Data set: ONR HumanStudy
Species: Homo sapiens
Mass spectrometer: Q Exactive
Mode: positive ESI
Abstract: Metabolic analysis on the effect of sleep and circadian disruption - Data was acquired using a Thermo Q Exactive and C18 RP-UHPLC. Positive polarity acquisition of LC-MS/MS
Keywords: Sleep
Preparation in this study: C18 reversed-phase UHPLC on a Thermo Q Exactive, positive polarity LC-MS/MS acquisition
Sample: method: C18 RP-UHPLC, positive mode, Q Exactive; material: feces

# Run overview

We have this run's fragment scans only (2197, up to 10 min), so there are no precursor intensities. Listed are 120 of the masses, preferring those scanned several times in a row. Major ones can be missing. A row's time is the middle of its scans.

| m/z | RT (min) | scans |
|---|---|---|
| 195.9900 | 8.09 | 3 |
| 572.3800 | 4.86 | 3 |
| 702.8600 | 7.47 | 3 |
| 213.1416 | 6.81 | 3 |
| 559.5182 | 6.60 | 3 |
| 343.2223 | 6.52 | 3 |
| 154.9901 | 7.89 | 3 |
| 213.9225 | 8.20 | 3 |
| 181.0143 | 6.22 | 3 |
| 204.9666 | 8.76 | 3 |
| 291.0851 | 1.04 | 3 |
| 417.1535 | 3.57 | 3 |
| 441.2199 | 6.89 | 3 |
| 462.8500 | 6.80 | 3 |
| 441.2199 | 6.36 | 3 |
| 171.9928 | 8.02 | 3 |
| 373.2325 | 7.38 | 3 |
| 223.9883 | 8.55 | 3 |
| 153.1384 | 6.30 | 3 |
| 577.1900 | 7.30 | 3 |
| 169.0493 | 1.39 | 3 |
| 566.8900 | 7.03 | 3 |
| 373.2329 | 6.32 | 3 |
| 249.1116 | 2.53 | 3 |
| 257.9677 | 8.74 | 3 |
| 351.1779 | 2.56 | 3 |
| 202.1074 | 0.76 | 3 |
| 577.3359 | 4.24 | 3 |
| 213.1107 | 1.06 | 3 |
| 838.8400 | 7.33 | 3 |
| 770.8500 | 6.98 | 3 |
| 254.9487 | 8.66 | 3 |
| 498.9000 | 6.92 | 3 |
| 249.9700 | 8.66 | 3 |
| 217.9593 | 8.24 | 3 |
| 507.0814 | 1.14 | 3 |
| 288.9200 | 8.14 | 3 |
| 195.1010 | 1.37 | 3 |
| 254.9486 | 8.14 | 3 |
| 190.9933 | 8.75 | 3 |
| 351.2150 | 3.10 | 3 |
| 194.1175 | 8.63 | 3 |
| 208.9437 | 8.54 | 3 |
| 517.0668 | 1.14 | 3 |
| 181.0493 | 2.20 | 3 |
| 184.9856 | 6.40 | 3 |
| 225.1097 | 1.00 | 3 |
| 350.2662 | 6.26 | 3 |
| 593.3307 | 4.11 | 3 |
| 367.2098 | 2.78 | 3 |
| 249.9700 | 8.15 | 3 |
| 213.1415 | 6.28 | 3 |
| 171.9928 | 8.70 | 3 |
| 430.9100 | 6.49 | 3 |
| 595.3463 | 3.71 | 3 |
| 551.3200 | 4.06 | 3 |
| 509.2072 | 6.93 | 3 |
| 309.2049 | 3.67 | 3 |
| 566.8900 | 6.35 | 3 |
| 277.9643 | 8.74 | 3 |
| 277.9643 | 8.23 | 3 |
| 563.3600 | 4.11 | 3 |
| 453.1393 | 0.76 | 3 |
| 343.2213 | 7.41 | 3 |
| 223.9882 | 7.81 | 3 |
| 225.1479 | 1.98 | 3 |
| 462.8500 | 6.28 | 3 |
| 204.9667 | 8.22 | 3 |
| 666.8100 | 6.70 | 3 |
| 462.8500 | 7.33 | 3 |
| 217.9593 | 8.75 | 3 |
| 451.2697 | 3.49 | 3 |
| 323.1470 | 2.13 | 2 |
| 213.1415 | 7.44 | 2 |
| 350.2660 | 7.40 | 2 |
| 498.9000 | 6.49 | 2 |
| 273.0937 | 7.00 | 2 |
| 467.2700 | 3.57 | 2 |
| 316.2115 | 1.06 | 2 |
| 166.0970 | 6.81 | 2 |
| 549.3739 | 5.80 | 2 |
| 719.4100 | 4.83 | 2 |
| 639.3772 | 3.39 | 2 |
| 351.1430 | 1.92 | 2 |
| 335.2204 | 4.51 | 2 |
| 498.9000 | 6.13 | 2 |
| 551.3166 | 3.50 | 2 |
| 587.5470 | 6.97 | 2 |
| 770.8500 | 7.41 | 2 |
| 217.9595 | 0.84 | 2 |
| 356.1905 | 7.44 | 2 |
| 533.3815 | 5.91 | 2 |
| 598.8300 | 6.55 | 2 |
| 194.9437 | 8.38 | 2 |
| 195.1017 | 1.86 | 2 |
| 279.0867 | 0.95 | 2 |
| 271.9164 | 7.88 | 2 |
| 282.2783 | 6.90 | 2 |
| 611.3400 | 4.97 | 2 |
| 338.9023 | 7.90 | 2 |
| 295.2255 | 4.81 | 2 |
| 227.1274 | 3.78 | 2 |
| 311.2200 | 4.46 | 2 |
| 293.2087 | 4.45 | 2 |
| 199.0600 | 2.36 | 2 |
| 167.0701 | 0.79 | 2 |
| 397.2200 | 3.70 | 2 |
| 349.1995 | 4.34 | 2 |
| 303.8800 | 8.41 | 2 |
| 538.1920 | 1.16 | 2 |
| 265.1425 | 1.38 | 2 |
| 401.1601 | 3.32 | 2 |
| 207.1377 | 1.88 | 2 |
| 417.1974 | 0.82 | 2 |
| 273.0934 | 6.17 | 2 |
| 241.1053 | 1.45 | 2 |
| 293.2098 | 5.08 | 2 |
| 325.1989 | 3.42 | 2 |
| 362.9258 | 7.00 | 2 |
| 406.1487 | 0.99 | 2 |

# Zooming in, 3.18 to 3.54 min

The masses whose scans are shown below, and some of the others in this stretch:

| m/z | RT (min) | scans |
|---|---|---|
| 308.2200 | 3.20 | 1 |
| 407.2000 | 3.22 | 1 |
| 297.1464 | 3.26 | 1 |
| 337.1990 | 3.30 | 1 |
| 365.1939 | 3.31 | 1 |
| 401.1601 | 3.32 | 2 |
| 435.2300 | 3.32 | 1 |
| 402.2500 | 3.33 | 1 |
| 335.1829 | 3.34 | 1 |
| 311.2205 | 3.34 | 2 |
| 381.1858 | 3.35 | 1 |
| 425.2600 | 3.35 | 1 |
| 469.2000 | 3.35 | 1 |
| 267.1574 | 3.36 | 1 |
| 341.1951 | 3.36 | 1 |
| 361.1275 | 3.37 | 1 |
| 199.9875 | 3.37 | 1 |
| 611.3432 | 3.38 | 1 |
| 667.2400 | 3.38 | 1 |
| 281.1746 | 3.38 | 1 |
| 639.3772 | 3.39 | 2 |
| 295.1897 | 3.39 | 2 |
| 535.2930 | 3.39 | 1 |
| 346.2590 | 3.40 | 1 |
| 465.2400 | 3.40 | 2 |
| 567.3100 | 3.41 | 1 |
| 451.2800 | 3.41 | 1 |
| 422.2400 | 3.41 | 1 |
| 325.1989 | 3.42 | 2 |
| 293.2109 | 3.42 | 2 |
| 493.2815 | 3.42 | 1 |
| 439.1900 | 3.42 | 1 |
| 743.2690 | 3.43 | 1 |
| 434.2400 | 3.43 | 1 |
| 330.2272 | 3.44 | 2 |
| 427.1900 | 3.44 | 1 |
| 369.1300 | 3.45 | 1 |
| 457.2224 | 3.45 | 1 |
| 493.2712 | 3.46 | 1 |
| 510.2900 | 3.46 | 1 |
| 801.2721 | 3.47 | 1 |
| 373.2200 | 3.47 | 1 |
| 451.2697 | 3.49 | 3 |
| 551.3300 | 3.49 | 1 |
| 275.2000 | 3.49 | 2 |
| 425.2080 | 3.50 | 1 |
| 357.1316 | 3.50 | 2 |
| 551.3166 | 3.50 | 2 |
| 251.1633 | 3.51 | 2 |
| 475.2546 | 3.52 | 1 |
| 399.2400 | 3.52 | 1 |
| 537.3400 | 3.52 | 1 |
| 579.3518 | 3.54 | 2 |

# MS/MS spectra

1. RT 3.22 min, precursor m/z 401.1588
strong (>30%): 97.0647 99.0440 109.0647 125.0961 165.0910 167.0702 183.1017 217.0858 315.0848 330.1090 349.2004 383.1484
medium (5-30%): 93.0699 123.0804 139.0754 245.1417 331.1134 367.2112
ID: Ion formula probably C22H25O7+. Estimated probability 0.57.
Assigned peaks: m/z 383.1484 C22H23O6+ (H2O lost); m/z 315.0848 C17H15O6+ (C5H10O lost); m/z 217.0858 C13H13O3+ (C9H12O4 lost); m/z 183.1017 C10H15O3+; m/z 167.0702 C9H11O3+; m/z 165.0910 C10H13O2+; m/z 139.0754 C8H11O2+; m/z 109.0647 C7H9O+; m/z 99.0440 C5H7O2+; m/z 97.0647 C6H9O+; m/z 93.0699 C7H9+

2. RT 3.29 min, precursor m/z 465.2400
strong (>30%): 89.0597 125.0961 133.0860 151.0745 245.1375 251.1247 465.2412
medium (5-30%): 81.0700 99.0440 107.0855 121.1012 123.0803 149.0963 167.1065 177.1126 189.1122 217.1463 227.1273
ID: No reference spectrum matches. No formula scored well. Fragments with one fitting formula: 121.1012 C9H13+, 107.0855 C8H11+, 89.0597 C4H9O2+, 81.0700 C6H9+. Commonly read as 89.0597 (polyethylene glycol unit), though other structures fit.

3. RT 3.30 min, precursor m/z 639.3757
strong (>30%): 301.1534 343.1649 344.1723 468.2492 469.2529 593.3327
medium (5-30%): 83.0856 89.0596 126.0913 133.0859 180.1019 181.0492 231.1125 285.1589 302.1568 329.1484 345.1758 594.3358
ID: Ion formula probably C35H51N4O7+. Estimated probability 0.77. Likely class: Tetrapyrroles and derivatives.
Assigned peaks: m/z 593.3327 C33H45N4O6+ (C2H6O lost); m/z 468.2492 C26H34N3O5+ (C9H17NO2 lost); m/z 343.1649 C19H23N2O4+; m/z 329.1484 C18H21N2O4+; m/z 301.1534 C17H21N2O3+; m/z 285.1589 C17H21N2O2+; m/z 231.1125 C13H15N2O2+; m/z 181.0492 C9H9O4+; m/z 180.1019 C10H14NO2+; m/z 126.0913 C7H12NO+; m/z 83.0856 C6H11+

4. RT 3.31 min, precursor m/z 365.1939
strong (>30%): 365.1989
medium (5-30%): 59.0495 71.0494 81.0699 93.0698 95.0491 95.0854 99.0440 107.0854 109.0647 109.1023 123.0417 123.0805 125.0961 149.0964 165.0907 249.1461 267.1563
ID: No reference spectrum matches. No formula scored well. Fragments with one fitting formula: 109.1023 C8H13+, 107.0854 C8H11+, 95.0854 C7H11+, 93.0698 C7H9+, 81.0699 C6H9+, 59.0495 C3H7O+.

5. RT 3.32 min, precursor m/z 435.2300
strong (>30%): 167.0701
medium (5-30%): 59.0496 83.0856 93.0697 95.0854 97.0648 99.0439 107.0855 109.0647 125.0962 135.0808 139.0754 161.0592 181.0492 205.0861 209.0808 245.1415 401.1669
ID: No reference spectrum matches. Ranked ion formulas (unconfirmed): C23H35N2O4S+ 0.10. Fragments with one fitting formula: 107.0855 C8H11+, 95.0854 C7H11+, 93.0697 C7H9+, 83.0856 C6H11+, 59.0496 C3H7O+.

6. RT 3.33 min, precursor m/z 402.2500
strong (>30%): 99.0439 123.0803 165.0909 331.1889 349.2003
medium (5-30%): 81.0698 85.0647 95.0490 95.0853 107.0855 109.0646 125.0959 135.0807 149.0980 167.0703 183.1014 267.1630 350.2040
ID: Composition C20H36NO7+; not identified further. Estimated probability 1.00.
Assigned peaks: m/z 349.2003 C20H29O5+ (2 H2O + NH3 lost); m/z 331.1889 C20H27O4+; m/z 183.1014 C10H15O3+; m/z 167.0703 C9H11O3+; m/z 165.0909 C10H13O2+; m/z 135.0807 C9H11O+; m/z 109.0646 C7H9O+; m/z 107.0855 C8H11+; m/z 99.0439 C5H7O2+; m/z 95.0853 C7H11+; m/z 95.0490 C6H7O+; m/z 85.0647 C5H9O+; m/z 81.0698 C6H9+

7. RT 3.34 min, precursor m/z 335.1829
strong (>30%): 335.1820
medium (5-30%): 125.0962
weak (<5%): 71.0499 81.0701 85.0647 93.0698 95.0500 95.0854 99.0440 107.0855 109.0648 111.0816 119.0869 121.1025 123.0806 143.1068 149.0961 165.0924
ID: C17H28NaO5+; most likely C17H28O5 as [M+Na]+. No structure assigned. This scan alone may not settle the call. Estimated probability 0.74.
Assigned peaks: m/z 335.1820 C17H28NaO5+ (precursor); m/z 149.0961 C10H13O+ (C7H15NaO4 lost); m/z 143.1068 C8H15O2+ (C9H13NaO3 lost); m/z 111.0816 C7H11O+; m/z 109.0648 C7H9O+; m/z 107.0855 C8H11+; m/z 99.0440 C5H7O2+; m/z 95.0854 C7H11+; m/z 95.0500 C6H7O+; m/z 93.0698 C7H9+; m/z 85.0647 C5H9O+; m/z 81.0701 C6H9+; m/z 71.0499 C4H7O+

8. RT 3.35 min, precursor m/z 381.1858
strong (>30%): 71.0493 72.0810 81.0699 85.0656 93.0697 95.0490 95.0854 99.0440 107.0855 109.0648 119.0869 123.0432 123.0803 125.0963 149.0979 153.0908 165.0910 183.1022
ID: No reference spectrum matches. No formula scored well. Fragments with one fitting formula: 107.0855 C8H11+, 95.0854 C7H11+, 93.0697 C7H9+, 85.0656 C5H9O+, 81.0699 C6H9+, 72.0810 C4H10N+.

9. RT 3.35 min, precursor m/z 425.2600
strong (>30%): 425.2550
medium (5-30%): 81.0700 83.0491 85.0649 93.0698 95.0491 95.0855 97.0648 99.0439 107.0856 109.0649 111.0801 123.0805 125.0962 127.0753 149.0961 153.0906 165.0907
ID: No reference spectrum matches. No formula scored well. Fragments with one fitting formula: 107.0856 C8H11+, 95.0855 C7H11+, 93.0698 C7H9+, 81.0700 C6H9+.

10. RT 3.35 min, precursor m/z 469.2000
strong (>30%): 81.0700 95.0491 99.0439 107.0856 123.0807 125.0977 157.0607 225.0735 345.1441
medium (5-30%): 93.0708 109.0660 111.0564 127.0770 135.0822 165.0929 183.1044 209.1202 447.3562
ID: Ion formula probably C21H34NaO10+. This scan alone may not settle the call.

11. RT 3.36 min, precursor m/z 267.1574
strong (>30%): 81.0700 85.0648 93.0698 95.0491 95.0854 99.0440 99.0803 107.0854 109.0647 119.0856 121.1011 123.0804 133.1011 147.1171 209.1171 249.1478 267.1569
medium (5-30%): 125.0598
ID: Ion formula probably C15H23O4+. Estimated probability 0.85.
Assigned peaks: m/z 267.1569 C15H23O4+ (precursor); m/z 249.1478 C15H21O3+ (H2O lost); m/z 209.1171 C12H17O3+ (C3H6O lost); m/z 147.1171 C11H15+ (C4H8O4 lost); m/z 133.1011 C10H13+ (C5H10O4 lost); m/z 125.0598 C7H9O2+ (C8H14O2 lost); m/z 121.1011 C9H13+ (C6H10O4 lost); m/z 119.0856 C9H11+ (C6H12O4 lost); m/z 109.0647 C7H9O+ (C8H14O3 lost); m/z 107.0854 C8H11+ (C7H12O4 lost); m/z 99.0803 C6H11O+ (C9H12O3 lost); m/z 99.0440 C5H7O2+ (C10H16O2 lost); m/z 95.0854 C7H11+ (C8H12O4 lost); m/z 95.0491 C6H7O+ (C9H16O3 lost); m/z 93.0698 C7H9+ (C8H14O4 lost); m/z 85.0648 C5H9O+ (C10H14O3 lost); m/z 81.0700 C6H9+ (C9H14O4 lost)

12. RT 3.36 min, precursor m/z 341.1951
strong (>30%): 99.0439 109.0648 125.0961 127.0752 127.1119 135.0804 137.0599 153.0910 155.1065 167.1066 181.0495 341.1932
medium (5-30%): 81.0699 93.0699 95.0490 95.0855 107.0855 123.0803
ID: Ion formula probably C18H29O6+. Estimated probability 0.63.
Assigned peaks: m/z 341.1932 C18H29O6+ (precursor); m/z 181.0495 C9H9O4+ (C9H20O2 lost); m/z 167.1066 C10H15O2+ (C8H14O4 lost); m/z 155.1065 C9H15O2+ (C9H14O4 lost); m/z 153.0910 C9H13O2+ (C9H16O4 lost); m/z 137.0599 C8H9O2+; m/z 135.0804 C9H11O+; m/z 127.1119 C8H15O+; m/z 127.0752 C7H11O2+; m/z 109.0648 C7H9O+; m/z 107.0855 C8H11+; m/z 99.0439 C5H7O2+; m/z 95.0855 C7H11+; m/z 95.0490 C6H7O+; m/z 93.0699 C7H9+; m/z 81.0699 C6H9+

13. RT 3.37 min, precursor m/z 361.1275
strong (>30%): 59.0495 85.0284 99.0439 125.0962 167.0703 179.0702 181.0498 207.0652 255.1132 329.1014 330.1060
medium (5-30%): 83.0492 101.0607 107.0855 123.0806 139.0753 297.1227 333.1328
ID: C19H21O7+; most likely C19H20O7 as [M+H]+. No structure assigned. Estimated probability 0.95.
Assigned peaks: m/z 333.1328 C18H21O6+ (CO lost); m/z 329.1014 C18H17O6+ (CH4O lost); m/z 207.0652 C11H11O4+ (C8H10O3 lost); m/z 181.0498 C9H9O4+ (C10H12O3 lost); m/z 179.0702 C10H11O3+ (C9H10O4 lost); m/z 167.0703 C9H11O3+ (C10H10O4 lost); m/z 139.0753 C8H11O2+; m/z 107.0855 C8H11+; m/z 101.0607 C5H9O2+; m/z 99.0439 C5H7O2+; m/z 85.0284 C4H5O2+; m/z 83.0492 C5H7O+; m/z 59.0495 C3H7O+

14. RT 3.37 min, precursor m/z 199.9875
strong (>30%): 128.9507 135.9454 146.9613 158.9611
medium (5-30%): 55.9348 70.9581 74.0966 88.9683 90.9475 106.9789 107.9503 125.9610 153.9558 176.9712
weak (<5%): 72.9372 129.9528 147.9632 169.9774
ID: Reads as inorganic or metal-containing ion. Estimated probability 0.80.

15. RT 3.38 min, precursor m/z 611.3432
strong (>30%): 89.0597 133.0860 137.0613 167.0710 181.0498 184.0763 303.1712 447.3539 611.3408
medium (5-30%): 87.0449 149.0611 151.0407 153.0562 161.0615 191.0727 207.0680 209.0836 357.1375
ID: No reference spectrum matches. No formula scored well. Fragments with one fitting formula: 89.0597 C4H9O2+, 87.0449 C4H7O2+. Commonly read as 89.0597 (polyethylene glycol unit), though other structures fit.

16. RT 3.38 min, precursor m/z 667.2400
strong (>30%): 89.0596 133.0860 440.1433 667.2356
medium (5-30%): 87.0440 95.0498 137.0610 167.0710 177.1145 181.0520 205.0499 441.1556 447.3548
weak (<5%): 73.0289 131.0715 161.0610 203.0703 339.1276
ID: Ion formula probably C33H40NaO13+. This scan alone may not settle the call. Estimated probability 0.72.
Structure candidates for C33H40O13 [M+Na]+, most likely first: 24% COc1cc(C2OCC3C(c4cc(OC)c(OC(CO)C(O)c5ccc(OC)c(O)c5OC)c(OC)c4)OCC23)cc(OC)c1O; 13% COc1cc(C(O)C(CO)Oc2c(OC)cc(C3OCC4C(c5cc(OC)c(O)c(OC)c5)OCC34)cc2OC)cc(OC)c1O; 63% other
Assigned peaks: m/z 667.2356 C33H40NaO13+ (precursor); m/z 205.0499 C11H9O4+; m/z 203.0703 C12H11O3+; m/z 167.0710 C9H11O3+; m/z 133.0860 C6H13O3+; m/z 95.0498 C6H7O+; m/z 89.0596 C4H9O2+; m/z 87.0440 C4H7O2+; m/z 73.0289 C3H5O2+

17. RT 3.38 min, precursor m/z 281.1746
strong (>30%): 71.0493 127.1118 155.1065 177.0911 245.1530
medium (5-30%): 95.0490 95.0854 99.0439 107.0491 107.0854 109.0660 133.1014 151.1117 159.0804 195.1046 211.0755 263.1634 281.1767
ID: Composition C16H25O4+; not identified further. Estimated probability 0.99.
Assigned peaks: m/z 281.1767 C16H25O4+ (precursor); m/z 263.1634 C16H23O3+ (H2O lost); m/z 245.1530 C16H21O2+ (2 H2O lost); m/z 177.0911 C11H13O2+ (C5H12O2 lost); m/z 155.1065 C9H15O2+ (C7H10O2 lost); m/z 151.1117 C10H15O+ (C6H10O3 lost); m/z 133.1014 C10H13+ (C6H12O4 lost); m/z 127.1118 C8H15O+ (C8H10O3 lost); m/z 109.0660 C7H9O+ (C9H16O3 lost); m/z 107.0854 C8H11+ (C8H14O4 lost); m/z 107.0491 C7H7O+ (C9H18O3 lost); m/z 99.0439 C5H7O2+ (C11H18O2 lost); m/z 95.0854 C7H11+ (C9H14O4 lost); m/z 95.0490 C6H7O+ (C10H18O3 lost); m/z 71.0493 C4H7O+

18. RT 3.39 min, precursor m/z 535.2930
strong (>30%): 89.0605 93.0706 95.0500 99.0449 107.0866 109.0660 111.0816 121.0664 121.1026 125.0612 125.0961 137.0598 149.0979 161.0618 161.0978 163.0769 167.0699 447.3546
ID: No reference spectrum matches. No formula scored well. Fragments with one fitting formula: 111.0816 C7H11O+, 109.0660 C7H9O+, 107.0866 C8H11+, 99.0449 C5H7O2+, 95.0500 C6H7O+, 93.0706 C7H9+, 89.0605 C4H9O2+. Commonly read as 89.0605 (polyethylene glycol unit), though other structures fit.

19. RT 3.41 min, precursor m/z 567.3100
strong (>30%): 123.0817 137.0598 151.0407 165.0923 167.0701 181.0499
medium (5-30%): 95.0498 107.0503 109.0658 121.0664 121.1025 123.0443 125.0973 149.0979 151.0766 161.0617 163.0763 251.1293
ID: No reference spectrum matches. No formula scored well. Fragments with one fitting formula: 109.0658 C7H9O+, 107.0503 C7H7O+, 95.0498 C6H7O+.

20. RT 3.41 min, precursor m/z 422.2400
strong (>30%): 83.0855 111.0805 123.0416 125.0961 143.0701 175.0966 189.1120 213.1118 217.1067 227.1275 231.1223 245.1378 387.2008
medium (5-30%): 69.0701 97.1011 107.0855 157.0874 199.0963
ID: Composition C19H36NO9+; not identified further. Estimated probability 1.00. Likely class: Glycerolipids.
Assigned peaks: m/z 387.2008 C19H31O8+ (H2O + NH3 lost); m/z 245.1378 C12H21O5+ (C7H15NO4 lost); m/z 231.1223 C11H19O5+ (C8H17NO4 lost); m/z 227.1275 C12H19O4+ (C7H17NO5 lost); m/z 217.1067 C10H17O5+; m/z 213.1118 C11H17O4+; m/z 199.0963 C10H15O4+; m/z 189.1120 C9H17O4+; m/z 175.0966 C8H15O4+; m/z 143.0701 C7H11O3+; m/z 111.0805 C7H11O+; m/z 107.0855 C8H11+; m/z 97.1011 C7H13+; m/z 83.0855 C6H11+; m/z 69.0701 C5H9+

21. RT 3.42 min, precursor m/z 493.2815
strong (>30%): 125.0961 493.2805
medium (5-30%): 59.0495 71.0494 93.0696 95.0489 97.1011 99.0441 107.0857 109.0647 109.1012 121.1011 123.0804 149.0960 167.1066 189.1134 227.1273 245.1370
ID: Ion formula probably C27H41O8+. Estimated probability 0.56.
Assigned peaks: m/z 493.2805 C27H41O8+ (precursor); m/z 245.1370 C12H21O5+; m/z 227.1273 C12H19O4+; m/z 189.1134 C9H17O4+; m/z 167.1066 C10H15O2+; m/z 149.0960 C10H13O+; m/z 121.1011 C9H13+; m/z 109.1012 C8H13+; m/z 109.0647 C7H9O+; m/z 107.0857 C8H11+; m/z 99.0441 C5H7O2+; m/z 97.1011 C7H13+; m/z 95.0489 C6H7O+; m/z 93.0696 C7H9+; m/z 71.0494 C4H7O+; m/z 59.0495 C3H7O+

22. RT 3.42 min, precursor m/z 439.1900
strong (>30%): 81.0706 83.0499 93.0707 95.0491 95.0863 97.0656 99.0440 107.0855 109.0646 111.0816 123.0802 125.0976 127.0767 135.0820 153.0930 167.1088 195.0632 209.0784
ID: Ion formula probably C20H32NaO9+. This ion alone may not settle the call. Estimated probability 0.57.
Assigned peaks: m/z 209.0784 C9H14NaO4+; m/z 195.0632 C8H12NaO4+; m/z 111.0816 C7H11O+; m/z 109.0646 C7H9O+; m/z 107.0855 C8H11+; m/z 99.0440 C5H7O2+; m/z 97.0656 C6H9O+; m/z 95.0863 C7H11+; m/z 95.0491 C6H7O+; m/z 93.0707 C7H9+; m/z 83.0499 C5H7O+; m/z 81.0706 C6H9+

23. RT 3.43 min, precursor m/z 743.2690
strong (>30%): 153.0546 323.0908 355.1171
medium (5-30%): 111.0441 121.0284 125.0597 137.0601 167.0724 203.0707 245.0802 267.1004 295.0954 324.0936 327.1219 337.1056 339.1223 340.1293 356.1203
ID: Ion formula probably C41H43O13+. This ion alone may not settle the call. Estimated probability 0.65.
Assigned peaks: m/z 355.1171 C20H19O6+; m/z 339.1223 C20H19O5+; m/z 337.1056 C20H17O5+; m/z 327.1219 C19H19O5+; m/z 323.0908 C19H15O5+; m/z 295.0954 C18H15O4+; m/z 267.1004 C17H15O3+; m/z 245.0802 C14H13O4+; m/z 203.0707 C12H11O3+; m/z 153.0546 C8H9O3+; m/z 137.0601 C8H9O2+; m/z 125.0597 C7H9O2+; m/z 121.0284 C7H5O2+; m/z 111.0441 C6H7O2+

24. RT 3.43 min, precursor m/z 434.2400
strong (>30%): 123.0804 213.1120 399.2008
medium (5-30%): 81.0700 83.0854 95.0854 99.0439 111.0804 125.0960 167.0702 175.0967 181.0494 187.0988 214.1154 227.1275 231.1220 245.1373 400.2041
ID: C20H36NO9+; most likely C20H32O9 as [M+NH4]+. No structure assigned. Estimated probability 0.96.
Assigned peaks: m/z 399.2008 C20H31O8+ (H2O + NH3 lost); m/z 245.1373 C12H21O5+ (C8H15NO4 lost); m/z 231.1220 C11H19O5+; m/z 227.1275 C12H19O4+; m/z 213.1120 C11H17O4+; m/z 181.0494 C9H9O4+; m/z 175.0967 C8H15O4+; m/z 167.0702 C9H11O3+; m/z 111.0804 C7H11O+; m/z 99.0439 C5H7O2+; m/z 95.0854 C7H11+; m/z 83.0854 C6H11+; m/z 81.0700 C6H9+

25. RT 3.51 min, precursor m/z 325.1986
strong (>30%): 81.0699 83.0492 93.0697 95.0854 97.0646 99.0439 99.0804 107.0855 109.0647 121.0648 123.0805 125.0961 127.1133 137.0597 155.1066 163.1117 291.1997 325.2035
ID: Composition C18H29O5+; not identified further. Estimated probability 1.00.
Assigned peaks: m/z 325.2035 C18H29O5+ (precursor); m/z 163.1117 C11H15O+ (C7H14O4 lost); m/z 155.1066 C9H15O2+ (C9H14O3 lost); m/z 137.0597 C8H9O2+ (C10H20O3 lost); m/z 121.0648 C8H9O+; m/z 109.0647 C7H9O+; m/z 107.0855 C8H11+; m/z 99.0804 C6H11O+; m/z 99.0439 C5H7O2+; m/z 97.0646 C6H9O+; m/z 95.0854 C7H11+; m/z 93.0697 C7H9+; m/z 83.0492 C5H7O+; m/z 81.0699 C6H9+

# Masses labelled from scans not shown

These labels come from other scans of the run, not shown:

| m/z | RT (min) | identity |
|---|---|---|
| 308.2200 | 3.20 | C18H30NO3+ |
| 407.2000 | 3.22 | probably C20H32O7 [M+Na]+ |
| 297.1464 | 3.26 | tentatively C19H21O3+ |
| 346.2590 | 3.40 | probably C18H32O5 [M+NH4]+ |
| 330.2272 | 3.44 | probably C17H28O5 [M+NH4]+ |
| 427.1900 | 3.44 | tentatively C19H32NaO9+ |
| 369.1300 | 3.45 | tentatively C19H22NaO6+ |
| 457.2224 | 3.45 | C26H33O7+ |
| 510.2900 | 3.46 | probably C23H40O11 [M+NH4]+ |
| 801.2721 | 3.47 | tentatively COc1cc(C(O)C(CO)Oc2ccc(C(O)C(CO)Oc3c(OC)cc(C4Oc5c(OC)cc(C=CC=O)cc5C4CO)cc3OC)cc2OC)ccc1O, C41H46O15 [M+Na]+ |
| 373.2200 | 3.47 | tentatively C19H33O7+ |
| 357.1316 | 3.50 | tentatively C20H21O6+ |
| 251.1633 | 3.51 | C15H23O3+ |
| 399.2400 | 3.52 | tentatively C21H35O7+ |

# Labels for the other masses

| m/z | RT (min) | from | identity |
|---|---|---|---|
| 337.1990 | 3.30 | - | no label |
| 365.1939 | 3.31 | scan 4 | no label |
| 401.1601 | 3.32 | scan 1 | tentatively C22H25O7+ |
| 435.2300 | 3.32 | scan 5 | no label |
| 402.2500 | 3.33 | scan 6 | C20H36NO7+ |
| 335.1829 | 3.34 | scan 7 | probably C17H28O5 [M+Na]+ |
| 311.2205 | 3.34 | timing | probably [M+H-H2O]+ of the molecule that gives 346.2590 (C18H32O5) |
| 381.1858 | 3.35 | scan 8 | no label |
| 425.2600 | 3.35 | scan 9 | no label |
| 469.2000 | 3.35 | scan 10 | tentatively C21H34NaO10+ |
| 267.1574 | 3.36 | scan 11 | tentatively C15H23O4+ |
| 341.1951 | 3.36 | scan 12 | tentatively C18H29O6+ |
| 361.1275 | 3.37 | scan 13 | probably C19H20O7 [M+H]+ |
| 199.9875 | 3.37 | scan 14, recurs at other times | probably an inorganic or metal-containing ion (perhaps background, or a peak's tail) |
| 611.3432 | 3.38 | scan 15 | no label |
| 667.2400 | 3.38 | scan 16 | tentatively C33H40NaO13+ |
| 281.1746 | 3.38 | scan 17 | C16H25O4+ |
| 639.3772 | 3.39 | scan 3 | tentatively C35H51N4O7+ |
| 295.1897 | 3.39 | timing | probably [M+H-H2O]+ of the molecule that gives 330.2272 (C17H28O5) |
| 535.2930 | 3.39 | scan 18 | no label |
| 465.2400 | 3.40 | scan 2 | no label |
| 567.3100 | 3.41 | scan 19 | no label |
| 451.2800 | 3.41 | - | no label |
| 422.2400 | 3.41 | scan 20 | C19H36NO9+ |
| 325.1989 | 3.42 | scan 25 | C18H29O5+ |
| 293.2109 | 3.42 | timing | probably [M+H-2H2O]+ of the molecule that gives 346.2590 (C18H32O5) |
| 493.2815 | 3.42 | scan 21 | tentatively C27H41O8+ |
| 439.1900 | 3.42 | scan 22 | tentatively C20H32NaO9+ |
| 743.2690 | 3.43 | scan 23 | tentatively C41H43O13+ |
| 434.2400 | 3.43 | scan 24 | probably C20H32O9 [M+NH4]+ |
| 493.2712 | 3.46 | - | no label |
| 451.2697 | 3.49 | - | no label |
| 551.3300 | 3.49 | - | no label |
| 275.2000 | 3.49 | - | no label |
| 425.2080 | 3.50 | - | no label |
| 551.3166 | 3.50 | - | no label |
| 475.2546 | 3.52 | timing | probably [M+H-H2O]+ of the molecule that gives 510.2900 (C23H40O11) |
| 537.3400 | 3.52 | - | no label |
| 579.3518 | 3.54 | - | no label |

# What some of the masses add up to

- At 3.40 min, 3 masses probably come from one molecule, C18H32O5: 346.2590 [M+NH4]+, 311.2205 [M+H-H2O]+ and 293.2109 [M+H-2H2O]+.
- At 3.44 min, 2 masses probably come from one molecule, C17H28O5: 330.2272 [M+NH4]+ and 295.1897 [M+H-H2O]+.
- At 3.46 min, 2 masses probably come from one molecule, C23H40O11: 510.2900 [M+NH4]+ and 475.2546 [M+H-H2O]+.